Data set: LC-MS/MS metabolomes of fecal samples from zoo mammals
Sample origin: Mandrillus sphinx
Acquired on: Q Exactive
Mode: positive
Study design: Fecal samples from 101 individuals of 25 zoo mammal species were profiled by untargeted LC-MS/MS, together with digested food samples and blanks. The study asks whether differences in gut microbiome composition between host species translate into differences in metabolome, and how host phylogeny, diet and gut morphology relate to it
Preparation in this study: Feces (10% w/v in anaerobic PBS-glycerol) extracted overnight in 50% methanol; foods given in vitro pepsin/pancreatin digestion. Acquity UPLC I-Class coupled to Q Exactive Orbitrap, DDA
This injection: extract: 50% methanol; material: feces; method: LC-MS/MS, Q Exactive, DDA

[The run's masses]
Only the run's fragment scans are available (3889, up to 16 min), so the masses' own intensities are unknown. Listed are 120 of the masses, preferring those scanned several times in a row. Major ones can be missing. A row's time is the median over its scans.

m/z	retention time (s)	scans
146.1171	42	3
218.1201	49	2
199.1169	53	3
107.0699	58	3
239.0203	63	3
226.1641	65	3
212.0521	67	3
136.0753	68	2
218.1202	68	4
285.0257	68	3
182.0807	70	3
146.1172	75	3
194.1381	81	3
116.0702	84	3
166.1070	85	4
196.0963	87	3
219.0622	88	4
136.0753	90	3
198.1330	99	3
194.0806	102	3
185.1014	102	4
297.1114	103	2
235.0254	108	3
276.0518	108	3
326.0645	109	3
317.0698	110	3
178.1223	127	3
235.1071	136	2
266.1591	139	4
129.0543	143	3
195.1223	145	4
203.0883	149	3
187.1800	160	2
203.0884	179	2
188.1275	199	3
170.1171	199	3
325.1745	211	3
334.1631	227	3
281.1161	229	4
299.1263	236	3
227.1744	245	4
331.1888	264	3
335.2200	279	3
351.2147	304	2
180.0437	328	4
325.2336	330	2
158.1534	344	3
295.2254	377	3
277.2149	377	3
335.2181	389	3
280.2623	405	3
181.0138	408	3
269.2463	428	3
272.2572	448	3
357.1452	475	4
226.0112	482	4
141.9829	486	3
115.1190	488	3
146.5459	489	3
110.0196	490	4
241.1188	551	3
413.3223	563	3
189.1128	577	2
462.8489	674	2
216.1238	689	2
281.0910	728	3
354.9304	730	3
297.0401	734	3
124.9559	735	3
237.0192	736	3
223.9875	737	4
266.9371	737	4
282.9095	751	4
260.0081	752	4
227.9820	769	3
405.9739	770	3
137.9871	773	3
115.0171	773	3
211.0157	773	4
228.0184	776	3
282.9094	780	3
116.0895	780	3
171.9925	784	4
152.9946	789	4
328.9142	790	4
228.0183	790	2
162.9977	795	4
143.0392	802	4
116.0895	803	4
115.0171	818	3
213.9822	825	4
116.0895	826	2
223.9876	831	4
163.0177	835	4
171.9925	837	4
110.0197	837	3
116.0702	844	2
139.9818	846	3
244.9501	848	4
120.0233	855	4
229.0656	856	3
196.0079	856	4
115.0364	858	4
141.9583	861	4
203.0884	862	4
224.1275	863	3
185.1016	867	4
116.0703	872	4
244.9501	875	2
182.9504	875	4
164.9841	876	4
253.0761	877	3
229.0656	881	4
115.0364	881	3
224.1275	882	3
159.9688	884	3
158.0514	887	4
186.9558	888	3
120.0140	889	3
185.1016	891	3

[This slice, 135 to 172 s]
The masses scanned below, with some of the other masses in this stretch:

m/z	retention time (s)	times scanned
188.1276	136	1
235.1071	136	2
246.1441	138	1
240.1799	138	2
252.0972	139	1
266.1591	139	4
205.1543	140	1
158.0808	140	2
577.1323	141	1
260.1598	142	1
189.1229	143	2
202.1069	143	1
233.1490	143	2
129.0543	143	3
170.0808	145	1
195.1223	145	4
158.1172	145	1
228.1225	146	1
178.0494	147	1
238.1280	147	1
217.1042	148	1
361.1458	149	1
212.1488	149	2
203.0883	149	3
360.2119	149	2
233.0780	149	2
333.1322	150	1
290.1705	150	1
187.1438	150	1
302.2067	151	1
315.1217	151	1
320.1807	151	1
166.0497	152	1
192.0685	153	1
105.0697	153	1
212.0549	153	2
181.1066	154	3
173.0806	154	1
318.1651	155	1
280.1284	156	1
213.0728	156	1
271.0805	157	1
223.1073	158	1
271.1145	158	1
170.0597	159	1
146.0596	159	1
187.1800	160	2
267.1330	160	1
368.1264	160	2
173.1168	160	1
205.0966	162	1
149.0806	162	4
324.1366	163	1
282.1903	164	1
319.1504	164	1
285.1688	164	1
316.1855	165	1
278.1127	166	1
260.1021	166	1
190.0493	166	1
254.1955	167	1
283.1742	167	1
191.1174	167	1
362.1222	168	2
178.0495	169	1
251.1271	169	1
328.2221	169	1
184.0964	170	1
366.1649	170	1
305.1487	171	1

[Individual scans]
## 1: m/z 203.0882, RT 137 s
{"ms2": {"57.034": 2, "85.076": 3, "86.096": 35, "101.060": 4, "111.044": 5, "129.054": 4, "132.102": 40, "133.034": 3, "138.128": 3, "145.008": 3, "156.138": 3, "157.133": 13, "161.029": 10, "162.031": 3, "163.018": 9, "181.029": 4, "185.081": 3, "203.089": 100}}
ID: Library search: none. No confident formula. Low-mass fragments fit 129.054 C6H9O3+.

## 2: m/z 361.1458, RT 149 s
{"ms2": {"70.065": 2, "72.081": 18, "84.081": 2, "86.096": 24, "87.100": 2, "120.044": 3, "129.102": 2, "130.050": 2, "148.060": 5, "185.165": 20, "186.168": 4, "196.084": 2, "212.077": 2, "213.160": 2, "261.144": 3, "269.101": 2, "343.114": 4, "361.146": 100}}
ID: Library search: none. No confident formula. Low-mass fragments fit 148.060 C5H10NO4+, 130.050 C5H8NO3+, 129.102 C6H13N2O+, 86.096 C5H12N+, 84.081 C5H10N+, 72.081 C4H10N+, 70.065 C4H8N+. Often a marker: 86.096 (leucine or isoleucine immonium); isomers are possible.

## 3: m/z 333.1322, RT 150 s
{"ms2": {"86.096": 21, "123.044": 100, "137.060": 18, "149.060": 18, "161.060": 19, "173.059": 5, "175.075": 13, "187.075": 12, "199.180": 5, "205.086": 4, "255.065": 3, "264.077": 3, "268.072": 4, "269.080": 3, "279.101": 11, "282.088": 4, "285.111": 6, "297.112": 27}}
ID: Level 4: C18H21O6+.
Annotated peaks: 297.112 = C18H17O4+ (2 H2O lost) | 285.111 = C17H17O4+ (CH4O2 lost) | 279.101 = C18H15O3+ (3 H2O lost) | 187.075 = C12H11O2+ | 175.075 = C11H11O2+ | 173.059 = C11H9O2+ | 161.060 = C10H9O2+ | 149.060 = C9H9O2+ | 137.060 = C8H9O2+ | 123.044 = C7H7O2+

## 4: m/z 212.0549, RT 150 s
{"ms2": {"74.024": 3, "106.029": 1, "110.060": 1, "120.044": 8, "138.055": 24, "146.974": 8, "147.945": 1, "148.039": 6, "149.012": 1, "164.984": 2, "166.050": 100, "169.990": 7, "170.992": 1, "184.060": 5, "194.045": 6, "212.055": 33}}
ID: Tentative composition C9H10NO5+. Confidence 0.80.
Annotated peaks: 212.055 = precursor | 194.045 = C9H8NO4+ (H2O lost) | 184.060 = C8H10NO4+ (CO lost) | 166.050 = C8H8NO3+ (CH2O2 lost) | 148.039 = C8H6NO2+ (CH2O2 + H2O lost) | 138.055 = C7H8NO2+ (C2H2O3 lost) | 120.044 = C7H6NO+ (C2H4O4 lost)
Possible structures for C9H9NO5 [M+H]+ (probability): 0.16 Betalamic acid, O=CC=C1C=C(C(=O)O)NC(C(=O)O)C1 | 0.12 O=CC(C(=O)O)=C1C=CNC(C(=O)O)C1 | 0.12 O=C(O)C(=O)C=CC1=CNC(C(=O)O)C1 | 0.60 not listed

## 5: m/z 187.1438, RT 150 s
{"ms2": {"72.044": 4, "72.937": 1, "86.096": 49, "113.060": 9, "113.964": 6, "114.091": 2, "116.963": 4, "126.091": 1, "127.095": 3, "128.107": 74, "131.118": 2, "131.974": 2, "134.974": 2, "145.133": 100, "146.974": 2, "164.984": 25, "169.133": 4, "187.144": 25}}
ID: [M+H]+ of N-(5-acetamidopentyl)acetamide (C9H18N2O2); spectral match. CC(=O)NCCCCCNC(C)=O.
Annotated peaks: 187.144 = precursor | 169.133 = C9H17N2O+ (H2O lost) | 145.133 = C7H17N2O+ (C2H2O lost) | 128.107 = C7H14NO+ (piece *CCCCCNC(C)=O) | 86.096 = C5H12N+ | 72.044 = C3H6NO+

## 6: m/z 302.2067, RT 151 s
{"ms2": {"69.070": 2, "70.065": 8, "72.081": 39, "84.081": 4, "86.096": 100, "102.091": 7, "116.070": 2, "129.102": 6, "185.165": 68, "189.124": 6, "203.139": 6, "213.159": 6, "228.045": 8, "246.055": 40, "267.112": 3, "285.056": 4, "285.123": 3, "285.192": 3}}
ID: [M+H]+ of C14H27N3O4; a weak lead is Ile-Val-Ala, CCC(C)C(N)C(=O)NC(C(=O)NC(C)C(=O)O)C(C)C or something close to it. Confidence 0.50.
Annotated peaks: 213.159 = C11H21N2O2+ (C3H7NO2 lost) | 203.139 = C9H19N2O3+ (C5H9NO lost) | 189.124 = C8H17N2O3+ | 185.165 = C10H21N2O+ | 129.102 = C6H13N2O+ | 102.091 = C5H12NO+ | 86.096 = C5H12N+ | 84.081 = C5H10N+ | 72.081 = C4H10N+ | 70.065 = C4H8N+
Possible structures for C14H27N3O4 [M+H]+ (probability): 0.24 Ile-Val-Ala, CCC(C)C(N)C(=O)NC(C(=O)NC(C)C(=O)O)C(C)C | 0.04 Val-Ile-Ala, CCC(C)C(NC(=O)C(N)C(C)C)C(=O)NC(C)C(=O)O | 0.03 Leu-Val-Ala, CC(C)CC(N)C(=O)NC(C(=O)NC(C)C(=O)O)C(C)C | 0.69 not listed

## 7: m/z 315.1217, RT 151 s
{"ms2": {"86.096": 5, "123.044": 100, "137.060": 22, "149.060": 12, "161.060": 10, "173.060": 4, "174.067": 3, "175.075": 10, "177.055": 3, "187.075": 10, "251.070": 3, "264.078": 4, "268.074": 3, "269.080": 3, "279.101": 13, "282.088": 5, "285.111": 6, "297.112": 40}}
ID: Ion C18H19O5+, likely [M+H]+ of C18H18O5; structure open. Confidence 0.75.
Annotated peaks: 297.112 = C18H17O4+ (H2O lost) | 285.111 = C17H17O4+ (CH2O lost) | 279.101 = C18H15O3+ (2 H2O lost) | 187.075 = C12H11O2+ | 175.075 = C11H11O2+ | 173.060 = C11H9O2+ | 161.060 = C10H9O2+ | 149.060 = C9H9O2+ | 137.060 = C8H9O2+ | 123.044 = C7H7O2+

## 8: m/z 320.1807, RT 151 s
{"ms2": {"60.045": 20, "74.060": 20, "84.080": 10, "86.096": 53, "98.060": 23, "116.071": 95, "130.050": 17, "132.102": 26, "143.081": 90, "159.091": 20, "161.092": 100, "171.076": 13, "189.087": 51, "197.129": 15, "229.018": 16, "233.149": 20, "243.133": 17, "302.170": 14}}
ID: Ion C13H26N3O6+, likely [M+H]+ of C13H25N3O6; structure open. Confidence 0.98. Class: Carboxylic acids and derivatives.
Annotated peaks: 243.133 = C11H19N2O4+ (C2H7NO2 lost) | 233.149 = C10H21N2O4+ (C3H5NO2 lost) | 197.129 = C10H17N2O2+ | 189.087 = C7H13N2O4+ | 171.076 = C7H11N2O3+ | 161.092 = C6H13N2O3+ | 159.091 = C10H11N2+ | 143.081 = C6H11N2O2+ | 132.102 = C6H14NO2+ | 130.050 = C5H8NO3+ | 116.071 = C5H10NO2+ | 98.060 = C5H8NO+ | 86.096 = C5H12N+ | 84.080 = C5H10N+ | 74.060 = C3H8NO+ | 60.045 = C2H6NO+
Possible structures for C13H25N3O6 [M+H]+ (probability): 0.11 Ser-Thr-Ile, CCC(C)C(NC(=O)C(NC(=O)C(N)CO)C(C)O)C(=O)O | 0.09 Ser-Thr-Leu, CC(C)CC(NC(=O)C(NC(=O)C(N)CO)C(C)O)C(=O)O | 0.80 not listed

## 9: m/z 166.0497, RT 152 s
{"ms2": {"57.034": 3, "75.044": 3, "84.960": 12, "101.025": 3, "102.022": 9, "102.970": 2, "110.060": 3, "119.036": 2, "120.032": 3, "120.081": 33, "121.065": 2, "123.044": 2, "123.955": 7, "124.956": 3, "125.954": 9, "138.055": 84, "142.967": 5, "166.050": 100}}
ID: Ion C8H8NO3+, likely [M+H]+ of C8H7NO3; structure open. A better scan would help confirm this. Confidence 0.87.
Annotated peaks: 166.050 = precursor | 138.055 = C7H8NO2+ (CO lost)
Possible structures for C8H7NO3 [M+H]+ (probability): 0.08 N-(1,3-benzodioxol-5-yl)formamide, O=CNc1ccc2c(c1)OCO2 | 0.03 3-oxo-1,4-dihydropyrrolo[2,1-c][1,4]oxazine-6-carbaldehyde, O=Cc1ccc2n1CC(=O)OC2 | 0.03 6-amino-1,3-benzodioxole-5-carbaldehyde, Nc1cc2c(cc1C=O)OCO2 | 0.86 not listed

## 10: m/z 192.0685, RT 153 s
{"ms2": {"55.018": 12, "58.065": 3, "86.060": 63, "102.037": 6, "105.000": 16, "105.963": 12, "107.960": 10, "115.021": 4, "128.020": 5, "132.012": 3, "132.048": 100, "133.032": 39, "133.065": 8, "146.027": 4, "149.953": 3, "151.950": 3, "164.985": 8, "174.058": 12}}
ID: [M+H]+ of C7H13NO3S, probably 3-(2-acetamidoethylsulfanyl)propanoic acid, CC(=O)NCCSCCC(=O)O. Confidence 0.71. Class: Carboxylic acids and derivatives.
Annotated peaks: 174.058 = C7H12NO2S+ (H2O lost) | 146.027 = C5H8NO2S+ (C2H6O lost) | 133.032 = C5H9O2S+ (piece *CCSCCC(=O)O) | 132.048 = C5H10NOS+ (piece *CSCCNC(C)=O) | 115.021 = C5H7OS+ (C2H7NO2 lost) | 105.000 = C3H5O2S+ (C4H9NO lost) | 102.037 = C4H8NS+ (C3H6O3 lost) | 86.060 = C4H8NO+ (piece *CCNC(C)=O) | 55.018 = C3H3O+
Possible structures for C7H13NO3S [M+H]+ (probability): 0.71 3-(2-acetamidoethylsulfanyl)propanoic acid, CC(=O)NCCSCCC(=O)O | 0.29 not listed

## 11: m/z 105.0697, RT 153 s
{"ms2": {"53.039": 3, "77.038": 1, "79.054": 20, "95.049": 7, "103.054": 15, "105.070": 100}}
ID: The ion is C8H9+. Confidence 1.00.
Annotated peaks: 105.070 = precursor | 79.054 = C6H7+ (C2H2 lost) | 53.039 = C4H5+ (C4H4 lost)

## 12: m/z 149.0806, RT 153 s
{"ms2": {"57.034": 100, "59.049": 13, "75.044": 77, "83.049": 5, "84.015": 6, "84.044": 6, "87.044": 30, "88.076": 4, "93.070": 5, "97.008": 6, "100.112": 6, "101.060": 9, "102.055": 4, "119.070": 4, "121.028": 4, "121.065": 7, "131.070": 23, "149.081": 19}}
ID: The ion is C6H13O4+. Confidence 0.99.
Annotated peaks: 149.081 = precursor | 131.070 = C6H11O3+ (H2O lost) | 119.070 = C5H11O3+ (CH2O lost) | 101.060 = C5H9O2+ (CH4O2 lost) | 87.044 = C4H7O2+ (C2H6O2 lost) | 83.049 = C5H7O+ | 75.044 = C3H7O2+ (C3H6O2 lost) | 59.049 = C3H7O+ (C3H6O3 lost) | 57.034 = C3H5O+ (C3H8O3 lost)

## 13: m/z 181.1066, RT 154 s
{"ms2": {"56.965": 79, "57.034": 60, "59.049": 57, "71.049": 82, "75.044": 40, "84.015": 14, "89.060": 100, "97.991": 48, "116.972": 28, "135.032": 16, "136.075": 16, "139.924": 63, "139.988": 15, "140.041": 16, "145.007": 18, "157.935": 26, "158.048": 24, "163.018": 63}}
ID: Ion C7H17O5+, likely [M+H]+ of C7H16O5; structure open. Much of the strong signal is not assigned to this ion.

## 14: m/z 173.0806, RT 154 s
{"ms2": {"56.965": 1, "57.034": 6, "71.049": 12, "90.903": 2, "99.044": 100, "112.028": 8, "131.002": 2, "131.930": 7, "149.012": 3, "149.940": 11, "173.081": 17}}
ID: Tentative composition C8H13O4+. Confidence 0.69.
Annotated peaks: 173.081 = precursor | 99.044 = C5H7O2+ (C3H6O2 lost) | 71.049 = C4H7O+ | 57.034 = C3H5O+

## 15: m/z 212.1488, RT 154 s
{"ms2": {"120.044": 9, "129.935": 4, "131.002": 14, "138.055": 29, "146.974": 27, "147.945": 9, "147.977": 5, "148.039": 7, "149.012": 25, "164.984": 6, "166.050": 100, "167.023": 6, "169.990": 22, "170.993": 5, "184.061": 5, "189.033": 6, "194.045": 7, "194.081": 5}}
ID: Tentative composition C8H22NO5+. This ion alone may not settle the call. Much of the strong signal is not assigned to this ion.

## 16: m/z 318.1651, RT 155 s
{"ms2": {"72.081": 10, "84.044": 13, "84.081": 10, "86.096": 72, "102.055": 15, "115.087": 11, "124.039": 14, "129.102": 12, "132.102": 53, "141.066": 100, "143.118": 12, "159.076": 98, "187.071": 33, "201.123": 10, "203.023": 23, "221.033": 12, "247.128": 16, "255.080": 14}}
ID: [M+H]+ of C13H23N3O6; a weak lead is Gly-Glu-Leu, CC(C)CC(NC(=O)C(CCC(=O)O)NC(=O)CN)C(=O)O or something close to it. Confidence 0.51.
Annotated peaks: 247.128 = C10H19N2O5+ (C3H5NO lost) | 201.123 = C9H17N2O3+ | 187.071 = C7H11N2O4+ | 159.076 = C6H11N2O3+ | 143.118 = C7H15N2O+ | 141.066 = C6H9N2O2+ | 132.102 = C6H14NO2+ | 129.102 = C6H13N2O+ | 124.039 = C6H6NO2+ | 115.087 = C5H11N2O+ | 102.055 = C4H8NO2+ | 86.096 = C5H12N+ | 84.081 = C5H10N+ | 84.044 = C4H6NO+ | 72.081 = C4H10N+
Possible structures for C13H23N3O6 [M+H]+ (probability): 0.33 Gly-Glu-Leu, CC(C)CC(NC(=O)C(CCC(=O)O)NC(=O)CN)C(=O)O | 0.09 Gly-Glu-Ile, CCC(C)C(NC(=O)C(CCC(=O)O)NC(=O)CN)C(=O)O | 0.58 not listed

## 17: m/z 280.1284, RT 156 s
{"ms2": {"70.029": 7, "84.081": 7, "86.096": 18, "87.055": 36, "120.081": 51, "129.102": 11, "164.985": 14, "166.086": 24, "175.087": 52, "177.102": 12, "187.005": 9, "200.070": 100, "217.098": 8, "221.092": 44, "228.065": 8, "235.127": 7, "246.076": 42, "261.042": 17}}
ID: Level 2: asparaginyl-phenylalanine | C13H17N3O4 | [M+H]+ | NC(=O)CC(N)C(=O)NC(Cc1ccccc1)C(=O)O.
Annotated peaks: 221.092 = C11H13N2O3+ (piece *C(N)C(=O)NC(Cc1ccccc1)C(=O)O) | 217.098 = C12H13N2O2+ (CH5NO2 lost) | 200.070 = C12H10NO2+ | 177.102 = C10H13N2O+ | 175.087 = C10H11N2O+ | 166.086 = C9H12NO2+ (piece *NC(Cc1ccccc1)C(=O)O) | 120.081 = C8H10N+ phenylalanine immonium | 87.055 = C3H7N2O+ | 86.096 = C5H12N+ | 84.081 = C5H10N+ | 70.029 = C3H4NO+

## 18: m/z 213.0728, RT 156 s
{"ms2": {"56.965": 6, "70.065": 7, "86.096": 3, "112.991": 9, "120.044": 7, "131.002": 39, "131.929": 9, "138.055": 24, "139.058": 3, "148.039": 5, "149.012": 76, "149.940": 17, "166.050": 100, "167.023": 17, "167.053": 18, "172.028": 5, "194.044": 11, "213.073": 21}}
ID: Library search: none. No confident formula. Low-mass fragments fit 138.055 C7H8NO2+, 70.065 C4H8N+.

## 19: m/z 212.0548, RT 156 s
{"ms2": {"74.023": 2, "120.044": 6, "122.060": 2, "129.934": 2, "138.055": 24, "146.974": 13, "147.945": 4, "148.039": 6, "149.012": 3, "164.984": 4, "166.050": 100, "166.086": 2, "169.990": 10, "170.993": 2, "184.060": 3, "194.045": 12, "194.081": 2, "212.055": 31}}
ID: Tentative composition C9H10NO5+. Confidence 0.80.
Annotated peaks: 212.055 = precursor | 194.045 = C9H8NO4+ (H2O lost) | 166.050 = C8H8NO3+ (CH2O2 lost) | 148.039 = C8H6NO2+ (CH2O2 + H2O lost) | 138.055 = C7H8NO2+ (C2H2O3 lost) | 120.044 = C7H6NO+ (C2H4O4 lost)
Possible structures for C9H9NO5 [M+H]+ (probability): 0.16 Betalamic acid, O=CC=C1C=C(C(=O)O)NC(C(=O)O)C1 | 0.12 O=CC(C(=O)O)=C1C=CNC(C(=O)O)C1 | 0.12 O=C(O)C(=O)C=CC1=CNC(C(=O)O)C1 | 0.60 not listed

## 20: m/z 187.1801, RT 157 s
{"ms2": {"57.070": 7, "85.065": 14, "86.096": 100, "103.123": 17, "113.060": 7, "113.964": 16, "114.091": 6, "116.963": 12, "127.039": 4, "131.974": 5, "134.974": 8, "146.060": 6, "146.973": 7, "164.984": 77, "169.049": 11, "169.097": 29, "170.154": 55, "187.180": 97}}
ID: Ion C10H23N2O+, likely [M+H]+ of C10H22N2O; structure open. Confidence 0.97.
Annotated peaks: 187.180 = precursor | 170.154 = C10H20NO+ (NH3 lost) | 114.091 = C6H12NO+ (C4H11N lost) | 103.123 = C5H15N2+ (C5H8O lost) | 86.096 = C5H12N+ | 85.065 = C5H9O+ | 57.070 = C4H9+

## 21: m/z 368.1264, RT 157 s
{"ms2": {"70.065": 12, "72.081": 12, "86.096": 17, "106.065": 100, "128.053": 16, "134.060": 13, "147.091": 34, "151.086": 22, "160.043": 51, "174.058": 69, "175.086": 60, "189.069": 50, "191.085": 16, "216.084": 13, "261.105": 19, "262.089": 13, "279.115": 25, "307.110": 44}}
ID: Ion C16H22N3O5S+, likely [M+H]+ of C16H21N3O5S; structure open. Confidence 0.91.
Annotated peaks: 307.110 = C15H19N2O3S+ (CH3NO2 lost) | 279.115 = C14H19N2O2S+ (C2H3NO3 lost) | 262.089 = C14H16NO2S+ | 261.105 = C14H17N2OS+ | 216.084 = C13H14NS+ | 175.086 = C10H11N2O+ | 174.058 = C7H12NO2S+ | 160.043 = C6H10NO2S+ | 151.086 = C8H11N2O+ | 147.091 = C9H11N2+ | 134.060 = C8H8NO+ | 128.053 = C6H10NS+ | 106.065 = C7H8N+ | 86.096 = C5H12N+ | 72.081 = C4H10N+ | 70.065 = C4H8N+
Possible structures for C16H21N3O5S [M+H]+ (probability): 0.48 CC1(C)SC(C(NC(=O)C(N)c2ccccc2)C(=O)O)NC1C(=O)O | 0.52 not listed

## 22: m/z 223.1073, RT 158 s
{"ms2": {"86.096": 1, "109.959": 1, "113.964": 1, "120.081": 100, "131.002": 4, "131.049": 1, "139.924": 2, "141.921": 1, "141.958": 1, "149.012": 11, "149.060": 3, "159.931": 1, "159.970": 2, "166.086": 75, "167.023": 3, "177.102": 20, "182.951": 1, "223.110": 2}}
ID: Level 2: Glycyl-L-phenylalanine | C11H14N2O3 | [M+H]+ | NCC(=O)NC(Cc1ccccc1)C(=O)O.
Annotated peaks: 177.102 = C10H13N2O+ (CH2O2 lost) | 166.086 = C9H12NO2+ (piece *NC(Cc1ccccc1)C(=O)O) | 149.060 = C9H9O2+ (piece *C(Cc1ccccc1)C(=O)O) | 131.049 = C9H7O+ (C2H8N2O2 lost) | 120.081 = C8H10N+ phenylalanine immonium

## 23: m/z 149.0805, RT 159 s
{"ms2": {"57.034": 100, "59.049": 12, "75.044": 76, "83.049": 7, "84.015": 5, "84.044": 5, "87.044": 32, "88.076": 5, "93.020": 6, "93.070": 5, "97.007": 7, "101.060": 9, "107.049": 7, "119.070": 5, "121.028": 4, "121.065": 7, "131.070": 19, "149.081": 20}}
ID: The ion is C6H13O4+. Confidence 0.99.
Annotated peaks: 149.081 = precursor | 131.070 = C6H11O3+ (H2O lost) | 119.070 = C5H11O3+ (CH2O lost) | 101.060 = C5H9O2+ (CH4O2 lost) | 87.044 = C4H7O2+ (C2H6O2 lost) | 83.049 = C5H7O+ | 75.044 = C3H7O2+ (C3H6O2 lost) | 59.049 = C3H7O+ (C3H6O3 lost) | 57.034 = C3H5O+ (C3H8O3 lost)

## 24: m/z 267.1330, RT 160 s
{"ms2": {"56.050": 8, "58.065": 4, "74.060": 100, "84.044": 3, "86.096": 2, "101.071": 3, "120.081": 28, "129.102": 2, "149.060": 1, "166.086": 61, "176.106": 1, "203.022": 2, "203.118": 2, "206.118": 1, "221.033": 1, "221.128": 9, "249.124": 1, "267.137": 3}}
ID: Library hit: H-Thr-Phe-OH; C13H18N2O4; [M+H]+; OC(=O)C(Cc1ccccc1)NC(=O)C(N)C(C)O.
Annotated peaks: 267.137 = precursor | 249.124 = C13H17N2O3+ (H2O lost) | 221.128 = C12H17N2O2+ (CH2O2 lost) | 203.118 = C12H15N2O+ (CH2O2 + H2O lost) | 176.106 = C11H14NO+ (C2H5NO3 lost) | 166.086 = C9H12NO2+ (piece *NC(Cc1ccccc1)C(=O)O) | 149.060 = C9H9O2+ (piece *C(Cc1ccccc1)C(=O)O) | 120.081 = C8H10N+ phenylalanine immonium | 101.071 = C4H9N2O+ | 86.096 = C5H12N+ | 84.044 = C4H6NO+ | 74.060 = C3H8NO+ | 58.065 = C3H8N+ | 56.050 = C3H6N+

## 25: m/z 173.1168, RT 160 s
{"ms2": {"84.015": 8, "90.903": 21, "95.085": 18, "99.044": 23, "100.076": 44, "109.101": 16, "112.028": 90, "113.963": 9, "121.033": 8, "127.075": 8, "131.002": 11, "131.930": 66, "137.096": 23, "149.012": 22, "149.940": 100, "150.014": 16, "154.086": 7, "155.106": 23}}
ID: Tentative composition C9H17O3+. This spectrum alone may not be enough to confirm it. Much of the strong signal is not assigned to this ion.

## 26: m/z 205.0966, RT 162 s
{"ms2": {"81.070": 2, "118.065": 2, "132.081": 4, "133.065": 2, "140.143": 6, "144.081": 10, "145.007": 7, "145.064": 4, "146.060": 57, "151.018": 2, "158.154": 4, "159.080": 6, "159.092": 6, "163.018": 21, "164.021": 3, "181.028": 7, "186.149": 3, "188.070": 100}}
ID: Formula C11H12N2O2, ion [M+H]+. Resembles Tryptophan (NC(Cc1c[nH]c2ccccc12)C(=O)O) but not peak for peak; possibly an isomer. The isomer O=C(O)CNCc1c[nH]c2ccccc12 fits about as well.
Annotated peaks: 188.070 = C11H10NO2+ (NH3 lost) | 159.092 = C10H11N2+ (CH2O2 lost) | 146.060 = C9H8NO+ (C2H5NO lost) | 144.081 = C10H10N+ (CH3NO2 lost) | 132.081 = C9H10N+ (C2H3NO2 lost) | 118.065 = C8H8N+ (C3H5NO2 lost)

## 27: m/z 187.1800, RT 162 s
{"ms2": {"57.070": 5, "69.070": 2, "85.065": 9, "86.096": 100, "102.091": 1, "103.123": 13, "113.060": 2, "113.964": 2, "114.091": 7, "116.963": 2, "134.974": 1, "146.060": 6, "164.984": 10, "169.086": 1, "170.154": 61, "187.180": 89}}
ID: Ion C10H23N2O+, likely [M+H]+ of C10H22N2O; structure open. Confidence 0.99.
Annotated peaks: 187.180 = precursor | 170.154 = C10H20NO+ (NH3 lost) | 114.091 = C6H12NO+ (C4H11N lost) | 103.123 = C5H15N2+ (C5H8O lost) | 86.096 = C5H12N+ | 85.065 = C5H9O+ | 57.070 = C4H9+

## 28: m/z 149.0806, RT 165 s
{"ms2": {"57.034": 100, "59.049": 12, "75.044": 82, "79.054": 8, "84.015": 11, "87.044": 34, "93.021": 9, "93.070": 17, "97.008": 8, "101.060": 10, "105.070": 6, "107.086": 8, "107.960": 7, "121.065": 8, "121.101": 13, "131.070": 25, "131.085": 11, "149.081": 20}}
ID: The ion is C6H13O4+. Confidence 0.99.
Annotated peaks: 149.081 = precursor | 131.070 = C6H11O3+ (H2O lost) | 101.060 = C5H9O2+ (CH4O2 lost) | 87.044 = C4H7O2+ (C2H6O2 lost) | 75.044 = C3H7O2+ (C3H6O2 lost) | 59.049 = C3H7O+ (C3H6O3 lost) | 57.034 = C3H5O+ (C3H8O3 lost)

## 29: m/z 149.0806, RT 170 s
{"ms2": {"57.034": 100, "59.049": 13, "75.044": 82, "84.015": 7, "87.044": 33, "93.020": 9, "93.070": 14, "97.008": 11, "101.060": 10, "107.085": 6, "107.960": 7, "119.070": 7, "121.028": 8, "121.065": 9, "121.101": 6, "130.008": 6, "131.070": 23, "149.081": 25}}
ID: The ion is C6H13O4+. Confidence 0.99.
Annotated peaks: 149.081 = precursor | 131.070 = C6H11O3+ (H2O lost) | 119.070 = C5H11O3+ (CH2O lost) | 101.060 = C5H9O2+ (CH4O2 lost) | 87.044 = C4H7O2+ (C2H6O2 lost) | 75.044 = C3H7O2+ (C3H6O2 lost) | 59.049 = C3H7O+ (C3H6O3 lost) | 57.034 = C3H5O+ (C3H8O3 lost)

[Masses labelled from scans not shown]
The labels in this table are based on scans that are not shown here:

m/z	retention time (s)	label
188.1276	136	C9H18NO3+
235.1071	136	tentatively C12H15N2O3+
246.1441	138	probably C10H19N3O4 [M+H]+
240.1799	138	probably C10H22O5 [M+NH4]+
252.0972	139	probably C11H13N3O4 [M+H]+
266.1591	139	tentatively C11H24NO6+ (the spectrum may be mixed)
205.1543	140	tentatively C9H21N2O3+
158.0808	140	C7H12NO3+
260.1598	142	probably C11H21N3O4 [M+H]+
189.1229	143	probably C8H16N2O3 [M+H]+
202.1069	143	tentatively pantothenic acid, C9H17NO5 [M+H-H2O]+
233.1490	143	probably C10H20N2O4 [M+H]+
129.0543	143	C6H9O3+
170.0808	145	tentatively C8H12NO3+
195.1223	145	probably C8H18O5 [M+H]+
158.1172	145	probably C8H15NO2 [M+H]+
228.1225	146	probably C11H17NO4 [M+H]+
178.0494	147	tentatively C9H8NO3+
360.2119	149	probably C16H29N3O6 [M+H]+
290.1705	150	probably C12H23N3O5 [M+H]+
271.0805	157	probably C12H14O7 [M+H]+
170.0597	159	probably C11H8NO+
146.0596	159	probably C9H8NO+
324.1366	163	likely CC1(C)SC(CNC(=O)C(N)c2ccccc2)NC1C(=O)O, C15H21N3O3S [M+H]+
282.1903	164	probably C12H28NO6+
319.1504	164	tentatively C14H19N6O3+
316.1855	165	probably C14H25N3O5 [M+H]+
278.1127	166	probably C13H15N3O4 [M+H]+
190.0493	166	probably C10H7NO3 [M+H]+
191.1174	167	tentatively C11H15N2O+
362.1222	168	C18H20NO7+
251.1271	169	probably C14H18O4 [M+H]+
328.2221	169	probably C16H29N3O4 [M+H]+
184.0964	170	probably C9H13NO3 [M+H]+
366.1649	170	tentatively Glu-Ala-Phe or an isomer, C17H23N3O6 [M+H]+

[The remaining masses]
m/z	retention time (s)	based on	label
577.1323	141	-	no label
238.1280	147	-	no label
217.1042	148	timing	probably [M+Na]+ of the molecule that gives 195.1223 (C8H18O5)
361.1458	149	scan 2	no label
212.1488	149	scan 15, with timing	probably [M+NH4]+ of the molecule that gives 195.1223 (C8H18O5)
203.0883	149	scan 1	no label
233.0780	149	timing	probably [M+K]+ of the molecule that gives 195.1223 (C8H18O5)
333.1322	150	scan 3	C18H21O6+
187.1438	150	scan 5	putatively N-(5-acetamidopentyl)acetamide, C9H18N2O2 [M+H]+
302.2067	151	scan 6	tentatively Ile-Val-Ala or an isomer, C14H27N3O4 [M+H]+
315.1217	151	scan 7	probably C18H18O5 [M+H]+
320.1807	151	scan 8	probably C13H25N3O6 [M+H]+
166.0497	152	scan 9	probably C8H7NO3 [M+H]+
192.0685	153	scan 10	likely 3-(2-acetamidoethylsulfanyl)propanoic acid, C7H13NO3S [M+H]+
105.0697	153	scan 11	C8H9+
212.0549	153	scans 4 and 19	tentatively C9H10NO5+
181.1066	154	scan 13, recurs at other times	probably C7H16O5 [M+H]+ (the spectrum may be mixed) (perhaps background, or a peak's tail)
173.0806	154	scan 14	tentatively C8H13O4+
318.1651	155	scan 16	tentatively Gly-Glu-Leu or an isomer, C13H23N3O6 [M+H]+
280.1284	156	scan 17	putatively asparaginyl-phenylalanine, C13H17N3O4 [M+H]+
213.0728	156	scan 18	no label
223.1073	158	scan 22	putatively Glycyl-L-phenylalanine, C11H14N2O3 [M+H]+
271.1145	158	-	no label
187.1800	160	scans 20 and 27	probably C10H22N2O [M+H]+
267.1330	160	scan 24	putatively H-Thr-Phe-OH, C13H18N2O4 [M+H]+
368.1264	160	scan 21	probably C16H21N3O5S [M+H]+
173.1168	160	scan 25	tentatively C9H17O3+ (the spectrum may be mixed)
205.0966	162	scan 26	tentatively Tryptophan or an isomer, C11H12N2O2 [M+H]+
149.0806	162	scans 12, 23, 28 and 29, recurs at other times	C6H13O4+ (perhaps background, or a peak's tail)
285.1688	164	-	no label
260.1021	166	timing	probably [M+H-H2O]+ of the molecule that gives 278.1127 (C13H15N3O4)
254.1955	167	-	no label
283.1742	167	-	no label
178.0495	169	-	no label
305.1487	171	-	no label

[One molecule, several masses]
- At 145 s, 4 masses probably come from one molecule, C8H18O5: 195.1223 [M+H]+, 217.1042 [M+Na]+, 212.1488 [M+NH4]+ and 233.0780 [M+K]+.
- At 166 s, 2 masses probably come from one molecule, C13H15N3O4: 278.1127 [M+H]+ and 260.1021 [M+H-H2O]+.